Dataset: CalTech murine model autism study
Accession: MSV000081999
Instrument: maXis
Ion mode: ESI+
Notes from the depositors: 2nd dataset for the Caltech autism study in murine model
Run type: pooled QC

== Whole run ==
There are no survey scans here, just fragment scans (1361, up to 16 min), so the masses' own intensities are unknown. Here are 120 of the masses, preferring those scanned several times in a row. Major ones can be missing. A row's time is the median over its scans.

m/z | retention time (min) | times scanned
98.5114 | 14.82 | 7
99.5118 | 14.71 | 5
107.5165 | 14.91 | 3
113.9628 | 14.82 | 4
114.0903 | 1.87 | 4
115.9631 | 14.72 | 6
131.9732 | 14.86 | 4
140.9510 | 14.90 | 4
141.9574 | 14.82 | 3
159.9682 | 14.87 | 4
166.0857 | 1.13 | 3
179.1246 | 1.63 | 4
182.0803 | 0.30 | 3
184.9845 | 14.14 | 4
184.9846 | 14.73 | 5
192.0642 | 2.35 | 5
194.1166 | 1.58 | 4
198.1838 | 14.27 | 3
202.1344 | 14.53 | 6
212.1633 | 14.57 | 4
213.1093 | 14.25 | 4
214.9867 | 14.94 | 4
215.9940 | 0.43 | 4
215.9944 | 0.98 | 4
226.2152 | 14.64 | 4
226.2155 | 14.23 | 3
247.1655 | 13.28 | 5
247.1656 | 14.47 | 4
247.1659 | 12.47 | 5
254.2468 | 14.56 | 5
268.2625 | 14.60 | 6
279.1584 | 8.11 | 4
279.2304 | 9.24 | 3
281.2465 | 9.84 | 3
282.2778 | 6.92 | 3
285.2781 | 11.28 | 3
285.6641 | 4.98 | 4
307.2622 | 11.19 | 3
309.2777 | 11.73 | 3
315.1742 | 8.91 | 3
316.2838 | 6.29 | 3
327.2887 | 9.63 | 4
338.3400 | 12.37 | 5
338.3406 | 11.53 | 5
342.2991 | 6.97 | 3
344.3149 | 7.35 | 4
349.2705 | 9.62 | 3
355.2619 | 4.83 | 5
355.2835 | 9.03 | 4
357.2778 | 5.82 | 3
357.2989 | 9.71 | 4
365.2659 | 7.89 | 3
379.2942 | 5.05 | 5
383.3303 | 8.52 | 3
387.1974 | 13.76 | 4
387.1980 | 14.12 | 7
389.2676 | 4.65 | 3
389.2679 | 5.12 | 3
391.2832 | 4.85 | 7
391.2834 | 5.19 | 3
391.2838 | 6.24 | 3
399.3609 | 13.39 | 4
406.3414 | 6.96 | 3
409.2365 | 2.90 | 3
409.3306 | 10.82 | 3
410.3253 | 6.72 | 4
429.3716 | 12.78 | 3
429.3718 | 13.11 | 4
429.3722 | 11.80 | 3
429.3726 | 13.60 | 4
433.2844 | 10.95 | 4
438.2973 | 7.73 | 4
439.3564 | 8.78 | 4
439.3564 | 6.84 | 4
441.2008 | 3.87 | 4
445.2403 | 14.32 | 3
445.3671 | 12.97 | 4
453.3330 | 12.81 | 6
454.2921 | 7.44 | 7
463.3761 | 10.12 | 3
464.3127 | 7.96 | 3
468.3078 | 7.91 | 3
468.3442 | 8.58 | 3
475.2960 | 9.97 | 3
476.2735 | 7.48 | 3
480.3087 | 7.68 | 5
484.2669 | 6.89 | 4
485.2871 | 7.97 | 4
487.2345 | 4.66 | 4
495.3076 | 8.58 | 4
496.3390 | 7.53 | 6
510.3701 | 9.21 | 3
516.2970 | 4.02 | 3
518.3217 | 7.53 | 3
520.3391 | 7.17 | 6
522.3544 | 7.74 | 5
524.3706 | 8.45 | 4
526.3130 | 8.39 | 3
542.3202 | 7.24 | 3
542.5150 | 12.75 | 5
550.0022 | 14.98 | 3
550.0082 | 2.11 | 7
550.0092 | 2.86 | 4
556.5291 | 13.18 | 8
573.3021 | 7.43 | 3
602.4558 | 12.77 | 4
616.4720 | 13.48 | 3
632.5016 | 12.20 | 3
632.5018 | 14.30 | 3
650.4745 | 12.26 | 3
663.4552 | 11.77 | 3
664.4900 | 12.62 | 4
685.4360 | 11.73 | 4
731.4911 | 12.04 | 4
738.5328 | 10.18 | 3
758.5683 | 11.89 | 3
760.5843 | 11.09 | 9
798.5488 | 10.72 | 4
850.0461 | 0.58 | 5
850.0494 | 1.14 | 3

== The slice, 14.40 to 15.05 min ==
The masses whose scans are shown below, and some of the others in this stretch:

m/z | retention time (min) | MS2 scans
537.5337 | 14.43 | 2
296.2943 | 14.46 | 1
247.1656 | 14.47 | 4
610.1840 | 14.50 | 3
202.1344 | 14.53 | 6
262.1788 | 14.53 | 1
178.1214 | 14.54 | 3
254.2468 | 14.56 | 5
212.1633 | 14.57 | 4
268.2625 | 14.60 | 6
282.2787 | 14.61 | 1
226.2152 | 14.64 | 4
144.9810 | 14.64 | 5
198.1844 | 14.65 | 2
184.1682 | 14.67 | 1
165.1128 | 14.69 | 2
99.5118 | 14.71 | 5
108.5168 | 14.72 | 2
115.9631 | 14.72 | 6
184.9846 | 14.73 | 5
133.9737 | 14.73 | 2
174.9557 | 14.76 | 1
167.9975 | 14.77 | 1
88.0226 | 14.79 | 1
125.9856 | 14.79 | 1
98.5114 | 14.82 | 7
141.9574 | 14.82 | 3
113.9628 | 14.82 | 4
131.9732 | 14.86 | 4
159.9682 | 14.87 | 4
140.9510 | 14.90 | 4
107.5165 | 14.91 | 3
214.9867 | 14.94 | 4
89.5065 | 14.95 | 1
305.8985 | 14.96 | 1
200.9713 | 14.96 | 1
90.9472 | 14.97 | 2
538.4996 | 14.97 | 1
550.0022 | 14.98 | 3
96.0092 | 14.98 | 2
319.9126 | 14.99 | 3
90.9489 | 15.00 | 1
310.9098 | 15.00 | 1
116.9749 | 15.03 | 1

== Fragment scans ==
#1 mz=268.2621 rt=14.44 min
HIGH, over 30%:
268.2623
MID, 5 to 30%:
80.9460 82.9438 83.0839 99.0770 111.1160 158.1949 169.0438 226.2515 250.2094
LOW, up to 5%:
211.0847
Losses from the precursor: C2H2O to 226.2515. Best ion formula, uncertain: C17H34NO+. This scan alone may not settle the call.

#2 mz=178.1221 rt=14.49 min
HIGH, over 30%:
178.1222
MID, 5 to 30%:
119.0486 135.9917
Losses from the precursor: C3H9N to 119.0486. Composition C11H16NO+; not identified further. This scan alone may not settle the call.

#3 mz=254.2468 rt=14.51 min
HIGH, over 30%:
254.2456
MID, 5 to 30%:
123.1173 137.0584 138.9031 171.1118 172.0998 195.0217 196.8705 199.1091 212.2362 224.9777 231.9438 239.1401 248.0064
Losses from the precursor: C2H2O to 212.2362. Best ion formula, uncertain: C16H32NO+. This scan alone may not settle the call.

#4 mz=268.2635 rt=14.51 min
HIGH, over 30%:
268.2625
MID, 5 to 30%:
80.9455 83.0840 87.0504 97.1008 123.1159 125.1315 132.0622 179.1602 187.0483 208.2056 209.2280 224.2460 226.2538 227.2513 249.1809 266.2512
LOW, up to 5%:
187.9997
Composition C17H34NO+; not identified further.

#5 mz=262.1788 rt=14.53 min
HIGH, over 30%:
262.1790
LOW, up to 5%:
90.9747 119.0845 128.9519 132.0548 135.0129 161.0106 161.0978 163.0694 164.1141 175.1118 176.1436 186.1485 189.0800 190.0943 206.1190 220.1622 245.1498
Best ion formula, uncertain: C16H24NO2+.

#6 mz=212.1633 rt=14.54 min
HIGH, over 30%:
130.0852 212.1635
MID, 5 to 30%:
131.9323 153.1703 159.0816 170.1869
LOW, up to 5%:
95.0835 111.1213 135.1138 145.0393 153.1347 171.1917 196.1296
C12H22NO2+; most likely C12H21NO2 as [M+H]+. No structure assigned. This scan alone may not settle the call.
Structure candidates for C12H21NO2 [M+H]+, most likely first:
- 1-(cyclohexylamino)cyclopentane-1-carboxylic acid, O=C(O)C1(NC2CCCCC2)CCCC1, p=0.13
- cyclohexyl piperidine-2-carboxylate, O=C(OC1CCCCC1)C1CCCCN1, p=0.04
- cyclohexyl piperidine-1-carboxylate, O=C(OC1CCCCC1)N1CCCCC1, p=0.03
- none of these, p=0.80

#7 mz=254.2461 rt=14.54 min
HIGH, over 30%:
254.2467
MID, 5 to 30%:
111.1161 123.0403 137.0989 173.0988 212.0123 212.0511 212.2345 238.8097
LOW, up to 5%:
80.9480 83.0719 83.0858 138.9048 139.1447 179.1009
Losses from the precursor: C2H2O to 212.2345. Composition C16H32NO+; not identified further. This scan alone may not settle the call.

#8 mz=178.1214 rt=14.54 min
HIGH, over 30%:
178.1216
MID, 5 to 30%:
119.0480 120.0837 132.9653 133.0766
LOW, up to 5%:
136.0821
Losses from the precursor: C3H9N to 119.0480. Best ion formula, uncertain: C11H16NO+. This scan alone may not settle the call.

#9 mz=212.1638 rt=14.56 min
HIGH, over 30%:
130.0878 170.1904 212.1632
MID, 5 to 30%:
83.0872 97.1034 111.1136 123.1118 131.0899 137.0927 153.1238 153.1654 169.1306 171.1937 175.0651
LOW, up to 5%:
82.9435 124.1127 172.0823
Composition C12H22NO2+; not identified further. This scan alone may not settle the call.

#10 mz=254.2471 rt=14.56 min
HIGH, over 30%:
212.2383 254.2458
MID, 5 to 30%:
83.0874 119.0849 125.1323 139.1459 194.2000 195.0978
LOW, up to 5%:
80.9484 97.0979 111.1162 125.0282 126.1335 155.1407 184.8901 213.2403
C16H32NO+; most likely C16H31NO as [M+H]+. No structure assigned.

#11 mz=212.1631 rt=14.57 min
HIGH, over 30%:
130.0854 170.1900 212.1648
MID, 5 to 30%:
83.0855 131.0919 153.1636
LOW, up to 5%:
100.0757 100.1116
C12H22NO2+; most likely C12H21NO2 as [M+H]+. No structure assigned.
Structure candidates for C12H21NO2 [M+H]+, most likely first:
- 1-(cyclohexylamino)cyclopentane-1-carboxylic acid, O=C(O)C1(NC2CCCCC2)CCCC1, p=0.15
- cyclohexyl piperidine-2-carboxylate, O=C(OC1CCCCC1)C1CCCCN1, p=0.04
- cyclohexyl piperidine-1-carboxylate, O=C(OC1CCCCC1)N1CCCCC1, p=0.04
- none of these, p=0.77

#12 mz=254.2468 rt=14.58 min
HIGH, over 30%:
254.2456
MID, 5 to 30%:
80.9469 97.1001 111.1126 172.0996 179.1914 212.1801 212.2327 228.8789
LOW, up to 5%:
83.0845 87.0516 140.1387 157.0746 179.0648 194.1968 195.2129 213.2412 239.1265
Best ion formula, uncertain: C16H32NO+.

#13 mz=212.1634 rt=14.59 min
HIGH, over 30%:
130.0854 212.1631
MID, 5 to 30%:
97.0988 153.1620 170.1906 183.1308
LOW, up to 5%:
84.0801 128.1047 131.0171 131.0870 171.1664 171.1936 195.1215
Composition C12H22NO2+; not identified further. This scan alone may not settle the call.
Structure candidates for C12H21NO2 [M+H]+, most likely first:
- 1-cyclohexylpiperidine-2-carboxylic acid, O=C(O)C1CCCCN1C1CCCCC1, p=0.22
- 1-(cyclohexylamino)cyclopentane-1-carboxylic acid, O=C(O)C1(NC2CCCCC2)CCCC1, p=0.18
- cyclohexyl piperidine-2-carboxylate, O=C(OC1CCCCC1)C1CCCCN1, p=0.04
- none of these, p=0.56

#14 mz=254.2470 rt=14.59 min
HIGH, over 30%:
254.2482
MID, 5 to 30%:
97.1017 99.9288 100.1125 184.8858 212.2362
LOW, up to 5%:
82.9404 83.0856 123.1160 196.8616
C16H32NO+; most likely C16H31NO as [M+H]+. No structure assigned.

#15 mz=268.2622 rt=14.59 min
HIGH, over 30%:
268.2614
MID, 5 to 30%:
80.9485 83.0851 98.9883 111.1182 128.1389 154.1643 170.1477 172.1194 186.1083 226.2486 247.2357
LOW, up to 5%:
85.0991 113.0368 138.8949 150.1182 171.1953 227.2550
Best ion formula, uncertain: C17H34NO+.

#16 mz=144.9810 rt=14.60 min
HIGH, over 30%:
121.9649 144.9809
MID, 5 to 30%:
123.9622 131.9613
Reads as inorganic or metal-containing ion.

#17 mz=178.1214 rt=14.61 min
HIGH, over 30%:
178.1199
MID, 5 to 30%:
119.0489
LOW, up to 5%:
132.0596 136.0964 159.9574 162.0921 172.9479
Losses from the precursor: C3H9N to 119.0489. Candidate ion formulas, none certain: C11H16NO+ 0.38. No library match.

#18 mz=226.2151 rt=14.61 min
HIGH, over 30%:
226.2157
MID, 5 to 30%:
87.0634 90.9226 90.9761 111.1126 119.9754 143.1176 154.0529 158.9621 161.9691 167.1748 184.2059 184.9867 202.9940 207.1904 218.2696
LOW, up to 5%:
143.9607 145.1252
Best ion formula, uncertain: C14H28NO+. This scan alone may not settle the call.

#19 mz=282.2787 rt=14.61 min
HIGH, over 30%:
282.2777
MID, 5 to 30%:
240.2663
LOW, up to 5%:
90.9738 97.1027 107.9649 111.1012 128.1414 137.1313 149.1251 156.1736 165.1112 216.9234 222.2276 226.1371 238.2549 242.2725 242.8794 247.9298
Losses from the precursor: C2H2O to 240.2663. C18H36NO+; most likely C18H35NO as [M+H]+. No structure assigned.

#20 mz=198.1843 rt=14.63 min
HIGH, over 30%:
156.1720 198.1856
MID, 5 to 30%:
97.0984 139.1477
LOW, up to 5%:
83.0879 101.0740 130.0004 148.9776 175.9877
Composition C12H24NO+; not identified further. This scan alone may not settle the call.

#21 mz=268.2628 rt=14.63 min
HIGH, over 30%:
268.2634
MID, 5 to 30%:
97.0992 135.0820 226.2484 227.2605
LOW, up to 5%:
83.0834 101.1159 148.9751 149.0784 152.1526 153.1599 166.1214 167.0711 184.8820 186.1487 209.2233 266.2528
Best ion formula, uncertain: C17H34NO+.

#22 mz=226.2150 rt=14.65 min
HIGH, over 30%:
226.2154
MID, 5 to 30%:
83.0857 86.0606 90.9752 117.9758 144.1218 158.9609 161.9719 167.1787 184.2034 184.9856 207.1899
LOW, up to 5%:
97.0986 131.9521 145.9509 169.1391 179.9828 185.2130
Losses from the precursor: C2H2O to 184.2034. Best ion formula, uncertain: C14H28NO+. This scan alone may not settle the call.

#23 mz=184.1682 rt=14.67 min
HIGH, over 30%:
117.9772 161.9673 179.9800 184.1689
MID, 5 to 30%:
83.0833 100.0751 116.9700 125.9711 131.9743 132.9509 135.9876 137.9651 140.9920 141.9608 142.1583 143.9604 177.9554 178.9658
Losses from the precursor: C2H2O to 142.1583. Best ion formula, uncertain: C11H22NO+. This scan alone may not settle the call. Much of the strong signal is not assigned to this ion.

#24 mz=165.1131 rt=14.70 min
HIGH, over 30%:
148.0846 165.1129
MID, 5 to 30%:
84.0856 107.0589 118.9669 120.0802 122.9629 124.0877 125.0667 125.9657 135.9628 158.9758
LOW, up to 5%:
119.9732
Best ion formula, uncertain: C8H13N4+. This scan alone may not settle the call.

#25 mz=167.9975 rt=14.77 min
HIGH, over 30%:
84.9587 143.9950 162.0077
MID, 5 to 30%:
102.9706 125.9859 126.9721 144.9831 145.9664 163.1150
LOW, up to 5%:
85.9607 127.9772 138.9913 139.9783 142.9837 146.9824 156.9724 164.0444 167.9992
Reads as inorganic or metal-containing ion.

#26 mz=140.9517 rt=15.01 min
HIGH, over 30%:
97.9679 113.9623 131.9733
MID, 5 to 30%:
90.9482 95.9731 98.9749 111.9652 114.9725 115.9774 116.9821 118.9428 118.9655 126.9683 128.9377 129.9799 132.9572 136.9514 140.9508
Reads as inorganic or metal-containing ion.

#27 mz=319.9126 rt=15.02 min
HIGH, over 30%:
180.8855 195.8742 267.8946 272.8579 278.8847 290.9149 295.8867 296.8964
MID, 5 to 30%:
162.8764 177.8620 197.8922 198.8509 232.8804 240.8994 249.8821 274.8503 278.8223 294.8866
Best ion formula, uncertain: C6H5NNaO7P2S+. This scan alone may not settle the call. Much of the strong signal is not assigned to this ion.

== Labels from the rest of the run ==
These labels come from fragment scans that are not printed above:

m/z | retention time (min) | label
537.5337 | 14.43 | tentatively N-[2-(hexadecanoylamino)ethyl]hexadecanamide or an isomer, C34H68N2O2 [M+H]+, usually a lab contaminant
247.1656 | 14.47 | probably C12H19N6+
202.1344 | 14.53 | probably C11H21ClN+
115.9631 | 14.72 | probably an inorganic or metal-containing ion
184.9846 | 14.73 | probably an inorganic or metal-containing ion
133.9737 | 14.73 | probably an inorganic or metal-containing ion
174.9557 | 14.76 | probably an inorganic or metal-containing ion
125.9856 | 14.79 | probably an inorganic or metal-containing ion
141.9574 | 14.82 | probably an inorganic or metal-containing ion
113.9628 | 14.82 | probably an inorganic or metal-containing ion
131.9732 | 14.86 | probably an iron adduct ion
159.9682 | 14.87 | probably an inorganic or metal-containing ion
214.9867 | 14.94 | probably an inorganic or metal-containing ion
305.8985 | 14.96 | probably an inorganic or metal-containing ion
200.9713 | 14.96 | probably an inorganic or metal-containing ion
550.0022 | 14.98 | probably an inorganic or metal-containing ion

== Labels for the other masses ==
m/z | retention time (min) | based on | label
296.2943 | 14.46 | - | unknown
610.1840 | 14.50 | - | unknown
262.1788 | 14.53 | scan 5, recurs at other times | tentatively C16H24NO2+ (perhaps background, or a peak's tail)
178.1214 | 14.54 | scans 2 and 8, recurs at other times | probably C11H16NO+ (perhaps background, or a peak's tail)
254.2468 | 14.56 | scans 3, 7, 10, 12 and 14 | probably C16H31NO [M+H]+
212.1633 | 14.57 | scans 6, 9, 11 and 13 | probably C12H21NO2 [M+H]+
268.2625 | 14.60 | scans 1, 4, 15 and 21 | tentatively C17H34NO+
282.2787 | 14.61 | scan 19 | probably C18H35NO [M+H]+
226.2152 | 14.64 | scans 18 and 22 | tentatively C14H28NO+
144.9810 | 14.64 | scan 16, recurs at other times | probably an inorganic or metal-containing ion (perhaps background, or a peak's tail)
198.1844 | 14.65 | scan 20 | probably C12H24NO+
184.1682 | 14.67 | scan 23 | tentatively C11H22NO+ (the spectrum may be mixed)
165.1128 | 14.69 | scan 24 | tentatively C8H13N4+
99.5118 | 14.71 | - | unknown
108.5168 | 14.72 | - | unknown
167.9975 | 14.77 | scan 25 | probably an inorganic or metal-containing ion
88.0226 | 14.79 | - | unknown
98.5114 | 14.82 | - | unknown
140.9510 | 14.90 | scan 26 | probably an inorganic or metal-containing ion
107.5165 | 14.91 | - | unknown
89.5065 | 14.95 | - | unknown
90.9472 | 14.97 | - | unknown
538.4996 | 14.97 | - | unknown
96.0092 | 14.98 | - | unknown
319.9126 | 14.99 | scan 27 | tentatively C6H5NNaO7P2S+ (the spectrum may be mixed)
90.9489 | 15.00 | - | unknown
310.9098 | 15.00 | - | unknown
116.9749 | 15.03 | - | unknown